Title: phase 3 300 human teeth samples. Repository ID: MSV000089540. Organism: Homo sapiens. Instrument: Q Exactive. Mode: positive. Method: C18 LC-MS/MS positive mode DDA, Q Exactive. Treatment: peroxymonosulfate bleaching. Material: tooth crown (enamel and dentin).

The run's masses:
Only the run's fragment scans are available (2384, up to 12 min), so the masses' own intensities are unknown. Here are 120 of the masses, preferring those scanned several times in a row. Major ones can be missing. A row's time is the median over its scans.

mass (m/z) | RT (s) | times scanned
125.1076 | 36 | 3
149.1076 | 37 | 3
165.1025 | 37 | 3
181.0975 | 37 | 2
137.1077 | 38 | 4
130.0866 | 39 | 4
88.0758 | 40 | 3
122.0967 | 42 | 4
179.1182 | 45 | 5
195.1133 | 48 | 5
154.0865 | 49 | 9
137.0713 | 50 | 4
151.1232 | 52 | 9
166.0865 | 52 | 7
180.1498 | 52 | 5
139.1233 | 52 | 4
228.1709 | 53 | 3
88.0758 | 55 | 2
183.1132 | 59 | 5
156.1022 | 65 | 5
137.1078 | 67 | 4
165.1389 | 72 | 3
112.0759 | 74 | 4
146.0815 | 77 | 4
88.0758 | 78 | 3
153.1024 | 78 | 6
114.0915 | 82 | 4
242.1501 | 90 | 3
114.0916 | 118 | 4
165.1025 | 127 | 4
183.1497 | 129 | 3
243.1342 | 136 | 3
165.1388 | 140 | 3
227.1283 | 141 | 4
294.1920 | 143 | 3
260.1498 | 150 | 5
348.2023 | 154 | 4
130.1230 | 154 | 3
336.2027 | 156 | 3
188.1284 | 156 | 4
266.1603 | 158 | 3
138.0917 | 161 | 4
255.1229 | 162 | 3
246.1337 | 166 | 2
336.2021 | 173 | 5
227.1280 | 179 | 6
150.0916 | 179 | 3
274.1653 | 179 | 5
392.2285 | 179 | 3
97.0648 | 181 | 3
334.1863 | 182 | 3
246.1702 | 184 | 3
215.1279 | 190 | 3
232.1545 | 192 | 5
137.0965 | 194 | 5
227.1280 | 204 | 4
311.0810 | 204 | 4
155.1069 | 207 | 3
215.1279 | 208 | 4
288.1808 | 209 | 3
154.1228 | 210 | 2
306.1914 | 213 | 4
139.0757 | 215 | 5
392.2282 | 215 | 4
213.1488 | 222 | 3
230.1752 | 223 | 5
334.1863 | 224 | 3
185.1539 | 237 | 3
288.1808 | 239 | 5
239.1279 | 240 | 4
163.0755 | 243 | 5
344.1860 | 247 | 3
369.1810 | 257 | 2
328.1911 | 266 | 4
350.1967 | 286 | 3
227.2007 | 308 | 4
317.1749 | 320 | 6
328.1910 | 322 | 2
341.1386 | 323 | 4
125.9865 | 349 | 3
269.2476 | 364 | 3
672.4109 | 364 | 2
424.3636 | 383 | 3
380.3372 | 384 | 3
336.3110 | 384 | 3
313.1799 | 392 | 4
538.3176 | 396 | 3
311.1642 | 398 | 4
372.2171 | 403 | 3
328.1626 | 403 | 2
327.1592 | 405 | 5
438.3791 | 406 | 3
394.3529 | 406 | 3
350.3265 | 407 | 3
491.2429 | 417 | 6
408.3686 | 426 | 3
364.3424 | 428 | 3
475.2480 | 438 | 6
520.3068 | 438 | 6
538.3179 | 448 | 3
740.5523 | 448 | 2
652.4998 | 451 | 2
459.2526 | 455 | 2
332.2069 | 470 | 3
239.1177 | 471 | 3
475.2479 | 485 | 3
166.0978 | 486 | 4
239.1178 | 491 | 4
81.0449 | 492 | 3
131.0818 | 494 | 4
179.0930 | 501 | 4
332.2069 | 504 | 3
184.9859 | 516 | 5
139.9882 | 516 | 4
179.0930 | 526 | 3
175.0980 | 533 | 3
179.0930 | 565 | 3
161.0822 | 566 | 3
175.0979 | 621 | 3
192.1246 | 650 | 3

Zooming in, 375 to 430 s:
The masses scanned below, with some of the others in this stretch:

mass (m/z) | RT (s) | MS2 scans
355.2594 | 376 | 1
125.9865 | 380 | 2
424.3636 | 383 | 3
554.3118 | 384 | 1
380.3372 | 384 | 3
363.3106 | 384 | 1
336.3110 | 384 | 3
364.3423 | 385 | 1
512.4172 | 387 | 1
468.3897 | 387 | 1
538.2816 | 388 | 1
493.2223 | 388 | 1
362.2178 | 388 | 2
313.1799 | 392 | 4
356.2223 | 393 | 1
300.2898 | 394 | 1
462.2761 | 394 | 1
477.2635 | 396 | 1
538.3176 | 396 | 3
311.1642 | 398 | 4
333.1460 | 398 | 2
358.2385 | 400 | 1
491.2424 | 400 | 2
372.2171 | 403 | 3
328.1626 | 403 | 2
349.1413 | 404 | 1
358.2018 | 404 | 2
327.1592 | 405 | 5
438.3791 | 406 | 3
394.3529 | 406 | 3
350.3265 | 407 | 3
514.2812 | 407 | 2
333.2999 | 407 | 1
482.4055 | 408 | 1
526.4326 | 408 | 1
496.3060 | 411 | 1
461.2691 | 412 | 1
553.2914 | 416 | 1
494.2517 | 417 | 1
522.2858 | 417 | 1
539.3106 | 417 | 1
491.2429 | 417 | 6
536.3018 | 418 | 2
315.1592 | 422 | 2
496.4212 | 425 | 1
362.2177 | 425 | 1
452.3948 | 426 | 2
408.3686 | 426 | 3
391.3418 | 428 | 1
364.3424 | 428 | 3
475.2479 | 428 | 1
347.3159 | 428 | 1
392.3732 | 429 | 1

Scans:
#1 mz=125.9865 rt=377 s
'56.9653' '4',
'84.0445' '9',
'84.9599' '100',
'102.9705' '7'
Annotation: Likely calcium adduct ion: CaC3H4NO2+. (p = 0.65)

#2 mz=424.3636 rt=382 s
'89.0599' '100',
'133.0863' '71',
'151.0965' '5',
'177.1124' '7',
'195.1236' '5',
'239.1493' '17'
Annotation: Likely Laureth-5, CCCCCCCCCCCCOCCOCCOCCOCCOCCO or a close isomer (C22H46O6, [M+NH4]+). (p = 0.78). Likely class: Organooxygen compounds.
Candidates for C22H46O6 [M+NH4]+, with the chance of each: Laureth-5, CCCCCCCCCCCCOCCOCCOCCOCCOCCO (49%) | CCCCCCCCCCC(C)OCCOCCOCCOCCOCCO (17%) | CCCCCCCCCC(CC)OCCOCCOCCOCCOCCO (9%) | CCCCCCCC(CCCC)OCCOCCOCCOCCOCCO (4%) | something else (21%)
Peak formulas, by exact mass: 151.0965 = C6H15O4+ | 195.1236 = C8H19O5+ | 239.1493 = C10H23O6+

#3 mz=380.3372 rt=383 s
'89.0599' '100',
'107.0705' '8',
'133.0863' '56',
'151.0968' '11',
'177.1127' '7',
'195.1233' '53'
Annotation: Tentatively 3,6,9,12-Tetraoxatetracosan-1-ol, CCCCCCCCCCCCOCCOCCOCCOCCO or a related isomer (C20H42O5, [M+NH4]+). (p = 0.69).
Peak formulas, by exact mass: 107.0705 = C4H11O3+ | 151.0968 = C6H15O4+ | 195.1233 = C8H19O5+

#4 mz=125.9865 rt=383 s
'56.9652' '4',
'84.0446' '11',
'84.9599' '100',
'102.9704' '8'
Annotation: Likely calcium adduct ion: CaC3H4NO2+. (p = 0.65)

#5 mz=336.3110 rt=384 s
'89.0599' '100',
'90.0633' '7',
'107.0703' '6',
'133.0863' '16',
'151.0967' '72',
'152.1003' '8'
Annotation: Likely Triethylene Glycol Monododecyl Ether, CCCCCCCCCCCCOCCOCCOCCO or a close isomer (C18H38O4, [M+NH4]+). (p = 0.78).
Peak formulas, by exact mass: 107.0703 = C4H11O3+ | 151.0967 = C6H15O4+

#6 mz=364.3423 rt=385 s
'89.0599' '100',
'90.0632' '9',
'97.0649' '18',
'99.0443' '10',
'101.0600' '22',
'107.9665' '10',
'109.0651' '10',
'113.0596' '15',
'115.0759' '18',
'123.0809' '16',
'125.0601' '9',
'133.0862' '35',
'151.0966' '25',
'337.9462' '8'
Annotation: Tentatively 2-[2-(2-tetradecoxyethoxy)ethoxy]ethanol, CCCCCCCCCCCCCCOCCOCCOCCO or a related isomer (C20H42O4, [M+NH4]+). (p = 0.52).
Candidates for C20H42O4 [M+NH4]+, with the chance of each: 2-[2-(2-tetradecoxyethoxy)ethoxy]ethanol, CCCCCCCCCCCCCCOCCOCCOCCO (33%) | something else (67%)
Peak formulas, by exact mass: 97.0649 = C6H9O+ | 99.0443 = C5H7O2+ | 101.0600 = C5H9O2+ | 109.0651 = C7H9O+ | 113.0596 = C6H9O2+ | 115.0759 = C6H11O2+ | 151.0966 = C6H15O4+

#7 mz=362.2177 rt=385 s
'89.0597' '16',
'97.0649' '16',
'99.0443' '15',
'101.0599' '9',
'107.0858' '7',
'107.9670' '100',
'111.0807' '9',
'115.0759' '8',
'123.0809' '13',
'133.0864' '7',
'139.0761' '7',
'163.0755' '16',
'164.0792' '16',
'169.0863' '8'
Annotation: Best ion formula, uncertain: C17H32NO7+. Much of the strong signal is not assigned to this ion.

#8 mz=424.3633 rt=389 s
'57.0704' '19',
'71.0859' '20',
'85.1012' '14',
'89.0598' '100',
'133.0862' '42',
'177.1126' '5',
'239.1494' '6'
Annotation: Tentatively Laureth-5, CCCCCCCCCCCCOCCOCCOCCOCCOCCO or a related isomer (C22H46O6, [M+NH4]+). (p = 0.69).
Peak formulas, by exact mass: 57.0704 = C4H9+ | 71.0859 = C5H11+ | 85.1012 = C6H13+ | 239.1494 = C10H23O6+

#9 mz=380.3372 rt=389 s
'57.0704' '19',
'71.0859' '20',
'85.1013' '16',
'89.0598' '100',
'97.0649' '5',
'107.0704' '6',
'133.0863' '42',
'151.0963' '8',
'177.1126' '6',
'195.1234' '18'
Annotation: Likely 3,6,9,12-Tetraoxatetracosan-1-ol, CCCCCCCCCCCCOCCOCCOCCOCCO or a close isomer (C20H42O5, [M+NH4]+). (p = 0.81).
Peak formulas, by exact mass: 57.0704 = C4H9+ | 71.0859 = C5H11+ | 85.1013 = C6H13+ | 97.0649 = C6H9O+ | 107.0704 = C4H11O3+ | 151.0963 = C6H15O4+ | 195.1234 = C8H19O5+

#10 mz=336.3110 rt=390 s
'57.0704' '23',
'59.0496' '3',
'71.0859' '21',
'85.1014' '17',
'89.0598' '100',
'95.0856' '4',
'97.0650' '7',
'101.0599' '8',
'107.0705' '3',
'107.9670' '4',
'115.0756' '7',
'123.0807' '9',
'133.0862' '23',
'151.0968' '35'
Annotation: Likely Triethylene Glycol Monododecyl Ether, CCCCCCCCCCCCOCCOCCOCCO or a close isomer (C18H38O4, [M+NH4]+). (p = 0.72). Likely class: Organooxygen compounds.
Peak formulas, by exact mass: 57.0704 = C4H9+ | 71.0859 = C5H11+ | 85.1014 = C6H13+ | 97.0650 = C6H9O+ | 101.0599 = C5H9O2+ | 115.0756 = C6H11O2+ | 151.0968 = C6H15O4+

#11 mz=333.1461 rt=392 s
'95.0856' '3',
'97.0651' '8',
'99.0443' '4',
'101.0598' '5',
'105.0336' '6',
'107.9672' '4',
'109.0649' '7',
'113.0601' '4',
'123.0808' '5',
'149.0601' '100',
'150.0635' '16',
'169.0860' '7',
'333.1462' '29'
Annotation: Likely formula C20H22O3 ([M+Na]+, ion C20H22NaO3+). Another ion of the same compound would help confirm this. (p = 0.74).
Peak formulas, by exact mass: 97.0651 = C6H9O+ | 101.0598 = C5H9O2+ | 105.0336 = C7H5O+ | 109.0649 = C7H9O+ | 113.0601 = C6H9O2+ | 149.0601 = C9H9O2+ | 169.0860 = C9H13O3+ | 333.1462 = C20H22NaO3+ precursor

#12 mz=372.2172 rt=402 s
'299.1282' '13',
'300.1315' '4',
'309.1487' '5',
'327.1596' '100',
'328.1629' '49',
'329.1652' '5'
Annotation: Best ion formula, uncertain: C22H30NO4+. (p = 0.69).
Peak formulas, by exact mass: 299.1282 = C18H19O4+ (loss of C4H11N) | 309.1487 = C20H21O3+ | 327.1596 = C20H23O4+ (loss of C2H7N)

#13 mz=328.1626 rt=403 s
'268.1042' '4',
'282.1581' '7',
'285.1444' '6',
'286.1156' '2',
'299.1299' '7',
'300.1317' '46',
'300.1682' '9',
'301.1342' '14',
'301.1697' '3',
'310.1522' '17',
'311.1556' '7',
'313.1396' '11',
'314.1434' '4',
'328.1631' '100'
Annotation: Composition C20H23O4+; not identified further. The selected precursor is its M+1 isotope peak.

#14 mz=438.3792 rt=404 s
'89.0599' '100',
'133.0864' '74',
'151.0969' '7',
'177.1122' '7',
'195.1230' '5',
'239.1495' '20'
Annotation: Likely formula C23H48O6 ([M+NH4]+, ion C23H52NO6+). (p = 0.90).
Candidates for C23H48O6 [M+NH4]+, with the chance of each: 2-[2-[2-[2-(2-tridecoxyethoxy)ethoxy]ethoxy]ethoxy]ethanol, CCCCCCCCCCCCCOCCOCCOCCOCCOCCO (13%) | CCCCCCCCCCCC(C)OCCOCCOCCOCCOCCO (in silico) (8%) | CCCCCCCC(CCCCC)OCCOCCOCCOCCOCCO (3%) | something else (76%)
Peak formulas, by exact mass: 151.0969 = C6H15O4+ | 195.1230 = C8H19O5+ | 239.1495 = C10H23O6+

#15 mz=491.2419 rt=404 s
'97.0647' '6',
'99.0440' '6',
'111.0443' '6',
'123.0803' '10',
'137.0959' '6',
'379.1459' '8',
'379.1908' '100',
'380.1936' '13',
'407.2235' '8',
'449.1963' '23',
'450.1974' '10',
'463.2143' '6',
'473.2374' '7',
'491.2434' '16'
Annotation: Precursor loses C3H6 to 449.1963. Small ions: 111.0443 C6H7O2+, 99.0440 C5H7O2+, 97.0647 C6H9O+. Formula: undetermined. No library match.

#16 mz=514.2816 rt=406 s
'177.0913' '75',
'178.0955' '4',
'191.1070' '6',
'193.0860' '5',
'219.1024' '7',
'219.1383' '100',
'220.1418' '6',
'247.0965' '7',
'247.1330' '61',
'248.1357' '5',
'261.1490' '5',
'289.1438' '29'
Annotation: Best ion formula, uncertain: C29H40NO7+. (p = 0.60).
Candidates for C29H36O7 [M+NH4]+, with the chance of each: CCCc1c(OCCCOc2ccc(C(C)=O)c(O)c2CC2CC2)ccc2c1OC(C(=O)OC)CC2 (4%) | C=CCc1c(OCCCOc2ccc3c(c2CCC)OC(C(=O)OC)CC3)ccc(C(C)=O)c1OC (4%) | CCCc1c(OCCCOc2ccc(C(C)=O)c(OC)c2CC2CC2)ccc2c1OC(C(=O)O)CC2 (3%) | something else (89%)
Peak formulas, by exact mass: 177.0913 = C11H13O2+ | 191.1070 = C12H15O2+ | 193.0860 = C11H13O3+ | 219.1024 = C13H15O3+ | 219.1383 = C14H19O2+ | 247.0965 = C14H15O4+ | 247.1330 = C15H19O3+ | 261.1490 = C16H21O3+ | 289.1438 = C17H21O4+

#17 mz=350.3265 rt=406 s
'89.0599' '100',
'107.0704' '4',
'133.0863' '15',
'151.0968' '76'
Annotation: Tentatively 2-[2-(2-tridecoxyethoxy)ethoxy]ethanol, CCCCCCCCCCCCCOCCOCCOCCO or a related isomer (C19H40O4, [M+NH4]+). (p = 0.50).
Peak formulas, by exact mass: 151.0968 = C6H15O4+

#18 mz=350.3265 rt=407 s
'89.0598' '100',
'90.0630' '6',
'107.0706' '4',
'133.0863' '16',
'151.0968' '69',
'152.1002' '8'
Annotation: Tentatively 2-[2-(2-tridecoxyethoxy)ethoxy]ethanol, CCCCCCCCCCCCCOCCOCCOCCO or a related isomer (C19H40O4, [M+NH4]+). (p = 0.50).
Peak formulas, by exact mass: 107.0706 = C4H11O3+ | 151.0968 = C6H15O4+

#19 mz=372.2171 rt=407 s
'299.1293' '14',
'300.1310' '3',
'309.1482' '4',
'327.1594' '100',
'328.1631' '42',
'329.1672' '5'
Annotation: Best ion formula, uncertain: C22H30NO4+. (p = 0.69).
Peak formulas, by exact mass: 299.1293 = C18H19O4+ (loss of C4H11N) | 327.1594 = C20H23O4+ (loss of C2H7N)

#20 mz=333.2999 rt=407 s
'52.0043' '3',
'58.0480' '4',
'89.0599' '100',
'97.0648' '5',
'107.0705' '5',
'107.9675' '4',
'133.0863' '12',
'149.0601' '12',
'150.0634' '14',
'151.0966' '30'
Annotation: Comes out with scan 17, and together they fit one molecule, C19H40O4, as [M+NH4]+ there and [M+H]+ here. Tentatively 2-[2-(2-tridecoxyethoxy)ethoxy]ethanol, CCCCCCCCCCCCCOCCOCCOCCO or a related isomer (C19H40O4, [M+H]+). (p = 0.67).
Peak formulas, by exact mass: 97.0648 = C6H9O+ | 107.0705 = C4H11O3+ | 151.0966 = C6H15O4+

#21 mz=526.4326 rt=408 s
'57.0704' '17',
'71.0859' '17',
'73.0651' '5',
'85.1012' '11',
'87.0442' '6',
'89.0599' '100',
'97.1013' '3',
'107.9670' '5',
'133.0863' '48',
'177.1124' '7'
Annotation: Tentatively CCCCCCCCCCCCCOCCOCCOCCOCCOCCOCCOCCO or a related isomer (C27H56O8, [M+NH4]+). (p = 0.69).
Peak formulas, by exact mass: 57.0704 = C4H9+ | 71.0859 = C5H11+ | 73.0651 = C4H9O+ | 85.1012 = C6H13+ | 87.0442 = C4H7O2+

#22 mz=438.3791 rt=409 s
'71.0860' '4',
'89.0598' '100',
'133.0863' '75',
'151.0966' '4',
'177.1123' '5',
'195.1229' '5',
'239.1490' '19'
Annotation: Likely formula C23H48O6 ([M+NH4]+, ion C23H52NO6+). (p = 0.89).
Candidates for C23H48O6 [M+NH4]+, with the chance of each: 2-[2-[2-[2-(2-tridecoxyethoxy)ethoxy]ethoxy]ethoxy]ethanol, CCCCCCCCCCCCCOCCOCCOCCOCCOCCO (13%) | CCCCCCCCCCCC(C)OCCOCCOCCOCCOCCO (in silico) (8%) | CCCCCCCC(CCCCC)OCCOCCOCCOCCOCCO (3%) | something else (76%)
Peak formulas, by exact mass: 71.0860 = C5H11+ | 151.0966 = C6H15O4+ | 195.1229 = C8H19O5+ | 239.1490 = C10H23O6+

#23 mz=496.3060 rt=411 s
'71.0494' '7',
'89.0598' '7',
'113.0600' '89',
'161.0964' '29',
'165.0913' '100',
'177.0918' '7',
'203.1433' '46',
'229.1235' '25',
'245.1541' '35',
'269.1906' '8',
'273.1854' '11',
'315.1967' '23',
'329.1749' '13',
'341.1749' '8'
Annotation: Likely formula C30H38O5 ([M+NH4]+, ion C30H42NO5+). (p = 0.89).
Peak formulas, by exact mass: 71.0494 = C4H7O+ | 113.0600 = C6H9O2+ | 161.0964 = C11H13O+ | 165.0913 = C10H13O2+ | 177.0918 = C11H13O2+ | 203.1433 = C14H19O+ | 229.1235 = C15H17O2+ | 245.1541 = C16H21O2+ | 269.1906 = C19H25O+ | 273.1854 = C18H25O2+ | 315.1967 = C20H27O3+ | 329.1749 = C20H25O4+ | 341.1749 = C21H25O4+

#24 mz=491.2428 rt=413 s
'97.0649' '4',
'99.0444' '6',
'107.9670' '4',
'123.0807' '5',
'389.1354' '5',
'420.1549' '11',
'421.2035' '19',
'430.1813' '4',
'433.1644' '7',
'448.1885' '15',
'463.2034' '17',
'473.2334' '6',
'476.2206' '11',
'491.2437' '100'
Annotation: Precursor loses H2O to 473.2334. Small ions: 99.0444 C5H7O2+, 97.0649 C6H9O+. Formula: undetermined. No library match.

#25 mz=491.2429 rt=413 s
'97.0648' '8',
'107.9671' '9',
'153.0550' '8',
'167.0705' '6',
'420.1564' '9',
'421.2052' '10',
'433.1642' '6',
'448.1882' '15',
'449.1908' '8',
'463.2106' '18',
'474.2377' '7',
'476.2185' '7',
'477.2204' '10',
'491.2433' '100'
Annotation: Precursor loses C2H4 to 463.2106. Small ions: 153.0550 C8H9O3+, 97.0648 C6H9O+. Formula: undetermined. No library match.

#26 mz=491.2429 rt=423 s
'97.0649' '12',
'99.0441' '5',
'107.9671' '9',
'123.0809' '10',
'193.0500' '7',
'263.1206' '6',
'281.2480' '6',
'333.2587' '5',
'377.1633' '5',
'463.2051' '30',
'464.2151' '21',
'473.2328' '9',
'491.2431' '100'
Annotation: Precursor loses H2O to 473.2328. Small ions: 99.0441 C5H7O2+, 97.0649 C6H9O+. Formula: undetermined. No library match.

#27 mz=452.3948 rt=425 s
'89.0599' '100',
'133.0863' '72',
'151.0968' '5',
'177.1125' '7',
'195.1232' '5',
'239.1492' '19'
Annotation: Likely CCCCCCCCCCCCCCOCCOCCOCCOCCOCCO or a close isomer (C24H50O6, [M+NH4]+). (p = 0.74).
Peak formulas, by exact mass: 151.0968 = C6H15O4+ | 195.1232 = C8H19O5+ | 239.1492 = C10H23O6+

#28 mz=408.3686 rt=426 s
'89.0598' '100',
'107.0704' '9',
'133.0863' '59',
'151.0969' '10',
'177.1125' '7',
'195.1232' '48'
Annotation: Tentatively 2-[2-[2-(2-tetradecoxyethoxy)ethoxy]ethoxy]ethanol, CCCCCCCCCCCCCCOCCOCCOCCOCCO or a related isomer (C22H46O5, [M+NH4]+). (p = 0.65). Likely class: Organooxygen compounds.
Peak formulas, by exact mass: 107.0704 = C4H11O3+ | 151.0969 = C6H15O4+ | 195.1232 = C8H19O5+

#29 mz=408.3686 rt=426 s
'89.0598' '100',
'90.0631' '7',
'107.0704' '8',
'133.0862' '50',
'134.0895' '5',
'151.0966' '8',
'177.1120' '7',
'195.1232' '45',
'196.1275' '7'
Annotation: Tentatively 2-[2-[2-(2-tetradecoxyethoxy)ethoxy]ethoxy]ethanol, CCCCCCCCCCCCCCOCCOCCOCCOCCO or a related isomer (C22H46O5, [M+NH4]+). (p = 0.65). Likely class: Organooxygen compounds.
Peak formulas, by exact mass: 107.0704 = C4H11O3+ | 151.0966 = C6H15O4+ | 195.1232 = C8H19O5+

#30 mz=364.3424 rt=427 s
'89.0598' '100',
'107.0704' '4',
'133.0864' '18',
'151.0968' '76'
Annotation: Tentatively 2-[2-(2-tetradecoxyethoxy)ethoxy]ethanol, CCCCCCCCCCCCCCOCCOCCOCCO or a related isomer (C20H42O4, [M+NH4]+). (p = 0.59).
Peak formulas, by exact mass: 151.0968 = C6H15O4+

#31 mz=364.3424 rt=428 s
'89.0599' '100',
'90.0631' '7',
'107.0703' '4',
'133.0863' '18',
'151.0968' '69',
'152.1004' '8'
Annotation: Tentatively 2-[2-(2-tetradecoxyethoxy)ethoxy]ethanol, CCCCCCCCCCCCCCOCCOCCOCCO or a related isomer (C20H42O4, [M+NH4]+). (p = 0.59).
Peak formulas, by exact mass: 151.0968 = C6H15O4+

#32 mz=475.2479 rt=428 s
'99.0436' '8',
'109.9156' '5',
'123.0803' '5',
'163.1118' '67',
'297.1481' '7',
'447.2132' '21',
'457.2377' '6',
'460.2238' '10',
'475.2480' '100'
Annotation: Tentative formulas, best first: C23H40O8P+, score 0.24. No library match.

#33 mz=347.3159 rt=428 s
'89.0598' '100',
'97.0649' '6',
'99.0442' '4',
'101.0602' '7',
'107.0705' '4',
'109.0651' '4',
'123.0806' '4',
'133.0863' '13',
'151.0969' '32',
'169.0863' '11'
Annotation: Comes out with scan 30, and the two masses fit one molecule, C20H42O4, as [M+NH4]+ there and [M+H]+ here. Tentatively 2-[2-(2-tetradecoxyethoxy)ethoxy]ethanol, CCCCCCCCCCCCCCOCCOCCOCCO or a related isomer (C20H42O4, [M+H]+). (p = 0.56).
Peak formulas, by exact mass: 97.0649 = C6H9O+ | 101.0602 = C5H9O2+ | 151.0969 = C6H15O4+

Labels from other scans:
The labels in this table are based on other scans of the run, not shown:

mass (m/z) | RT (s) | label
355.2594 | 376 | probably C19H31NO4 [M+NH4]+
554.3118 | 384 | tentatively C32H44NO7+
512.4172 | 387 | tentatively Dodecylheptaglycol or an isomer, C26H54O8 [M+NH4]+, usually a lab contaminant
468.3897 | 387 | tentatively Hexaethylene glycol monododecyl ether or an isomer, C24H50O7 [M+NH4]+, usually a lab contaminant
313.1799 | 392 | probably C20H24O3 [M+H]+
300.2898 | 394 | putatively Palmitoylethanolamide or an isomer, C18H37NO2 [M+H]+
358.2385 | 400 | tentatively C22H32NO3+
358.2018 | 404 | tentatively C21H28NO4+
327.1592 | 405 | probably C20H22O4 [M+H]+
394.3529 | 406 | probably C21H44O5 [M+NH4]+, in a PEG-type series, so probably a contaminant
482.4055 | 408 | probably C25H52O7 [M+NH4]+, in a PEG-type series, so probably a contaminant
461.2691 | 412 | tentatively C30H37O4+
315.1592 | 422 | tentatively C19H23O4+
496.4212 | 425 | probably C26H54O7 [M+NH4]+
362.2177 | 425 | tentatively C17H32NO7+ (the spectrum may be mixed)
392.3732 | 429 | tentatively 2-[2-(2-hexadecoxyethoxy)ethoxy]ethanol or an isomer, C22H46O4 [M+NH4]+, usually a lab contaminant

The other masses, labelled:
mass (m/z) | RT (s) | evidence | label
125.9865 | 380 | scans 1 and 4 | probably a calcium adduct ion
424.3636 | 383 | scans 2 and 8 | likely Laureth-5 or an isomer, C22H46O6 [M+NH4]+, usually a lab contaminant
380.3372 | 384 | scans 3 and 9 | likely 3,6,9,12-Tetraoxatetracosan-1-ol or an isomer, C20H42O5 [M+NH4]+, usually a lab contaminant
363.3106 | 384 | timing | probably [M+H]+ of the molecule that gives 380.3372 (likely 3,6,9,12-Tetraoxatetracosan-1-ol or an isomer), usually a lab contaminant
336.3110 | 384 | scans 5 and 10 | likely Triethylene Glycol Monododecyl Ether or an isomer, C18H38O4 [M+NH4]+, usually a lab contaminant
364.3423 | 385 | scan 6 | tentatively 2-[2-(2-tetradecoxyethoxy)ethoxy]ethanol or an isomer, C20H42O4 [M+NH4]+, usually a lab contaminant
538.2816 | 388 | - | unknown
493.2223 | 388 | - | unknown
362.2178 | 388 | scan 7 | tentatively C17H32NO7+ (the spectrum may be mixed)
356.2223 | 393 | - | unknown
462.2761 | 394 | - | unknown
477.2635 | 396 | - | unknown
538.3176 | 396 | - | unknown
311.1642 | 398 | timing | probably [M+H]+ of the molecule that gives 333.1460 (C20H22O3)
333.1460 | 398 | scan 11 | probably C20H22O3 [M+Na]+
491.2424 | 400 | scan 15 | unknown
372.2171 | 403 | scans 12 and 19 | tentatively C22H30NO4+
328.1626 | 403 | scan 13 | perhaps an isotope peak of C20H23O4+
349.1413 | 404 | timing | probably [M+Na]+ of the molecule that gives 327.1592 (C20H22O4)
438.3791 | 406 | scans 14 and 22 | probably C23H48O6 [M+NH4]+, in a PEG-type series, so probably a contaminant
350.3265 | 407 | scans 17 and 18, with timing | probably [M+NH4]+ of the molecule that gives 333.2999 (tentatively 2-[2-(2-tridecoxyethoxy)ethoxy]ethanol or an isomer), usually a lab contaminant
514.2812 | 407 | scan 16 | tentatively C29H40NO7+
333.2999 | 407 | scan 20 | tentatively 2-[2-(2-tridecoxyethoxy)ethoxy]ethanol or an isomer, C19H40O4 [M+H]+, usually a lab contaminant
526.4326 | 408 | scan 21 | tentatively CCCCCCCCCCCCCOCCOCCOCCOCCOCCOCCOCCO or an isomer, C27H56O8 [M+NH4]+, usually a lab contaminant
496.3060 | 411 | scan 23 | probably C30H38O5 [M+NH4]+
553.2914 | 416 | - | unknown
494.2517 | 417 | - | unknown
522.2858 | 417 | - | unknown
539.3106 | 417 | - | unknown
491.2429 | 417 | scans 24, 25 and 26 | unknown
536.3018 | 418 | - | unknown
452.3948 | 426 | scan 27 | likely CCCCCCCCCCCCCCOCCOCCOCCOCCOCCO or an isomer, C24H50O6 [M+NH4]+, usually a lab contaminant
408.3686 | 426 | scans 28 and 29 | tentatively 2-[2-[2-(2-tetradecoxyethoxy)ethoxy]ethoxy]ethanol or an isomer, C22H46O5 [M+NH4]+, usually a lab contaminant
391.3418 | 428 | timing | probably [M+H]+ of the molecule that gives 408.3686 (C22H46O5), usually a lab contaminant
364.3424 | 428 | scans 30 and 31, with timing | probably [M+NH4]+ of the molecule that gives 347.3159 (tentatively 2-[2-(2-tetradecoxyethoxy)ethoxy]ethanol or an isomer), usually a lab contaminant
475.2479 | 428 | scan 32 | unknown
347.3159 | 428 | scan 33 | tentatively 2-[2-(2-tetradecoxyethoxy)ethoxy]ethanol or an isomer, C20H42O4 [M+H]+, usually a lab contaminant

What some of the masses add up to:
- At 384 s, 2 masses probably come from one molecule, likely 3,6,9,12-Tetraoxatetracosan-1-ol or an isomer (C20H42O5), usually a lab contaminant: 380.3372 [M+NH4]+ and 363.3106 [M+H]+.
- At 398 s, 2 masses probably come from one molecule, C20H22O3: 333.1460 [M+Na]+ and 311.1642 [M+H]+.
- At 405 s, 2 masses probably come from one molecule, C20H22O4: 327.1592 [M+H]+ and 349.1413 [M+Na]+.
- At 407 s, 2 masses probably come from one molecule, tentatively 2-[2-(2-tridecoxyethoxy)ethoxy]ethanol or an isomer (C19H40O4), usually a lab contaminant: 333.2999 [M+H]+ and 350.3265 [M+NH4]+.
- At 426 s, 2 masses probably come from one molecule, tentatively 2-[2-[2-(2-tetradecoxyethoxy)ethoxy]ethoxy]ethanol or an isomer (C22H46O5), usually a lab contaminant: 408.3686 [M+NH4]+ and 391.3418 [M+H]+.
- At 428 s, 2 masses probably come from one molecule, tentatively 2-[2-(2-tetradecoxyethoxy)ethoxy]ethanol or an isomer (C20H42O4), usually a lab contaminant: 347.3159 [M+H]+ and 364.3424 [M+NH4]+.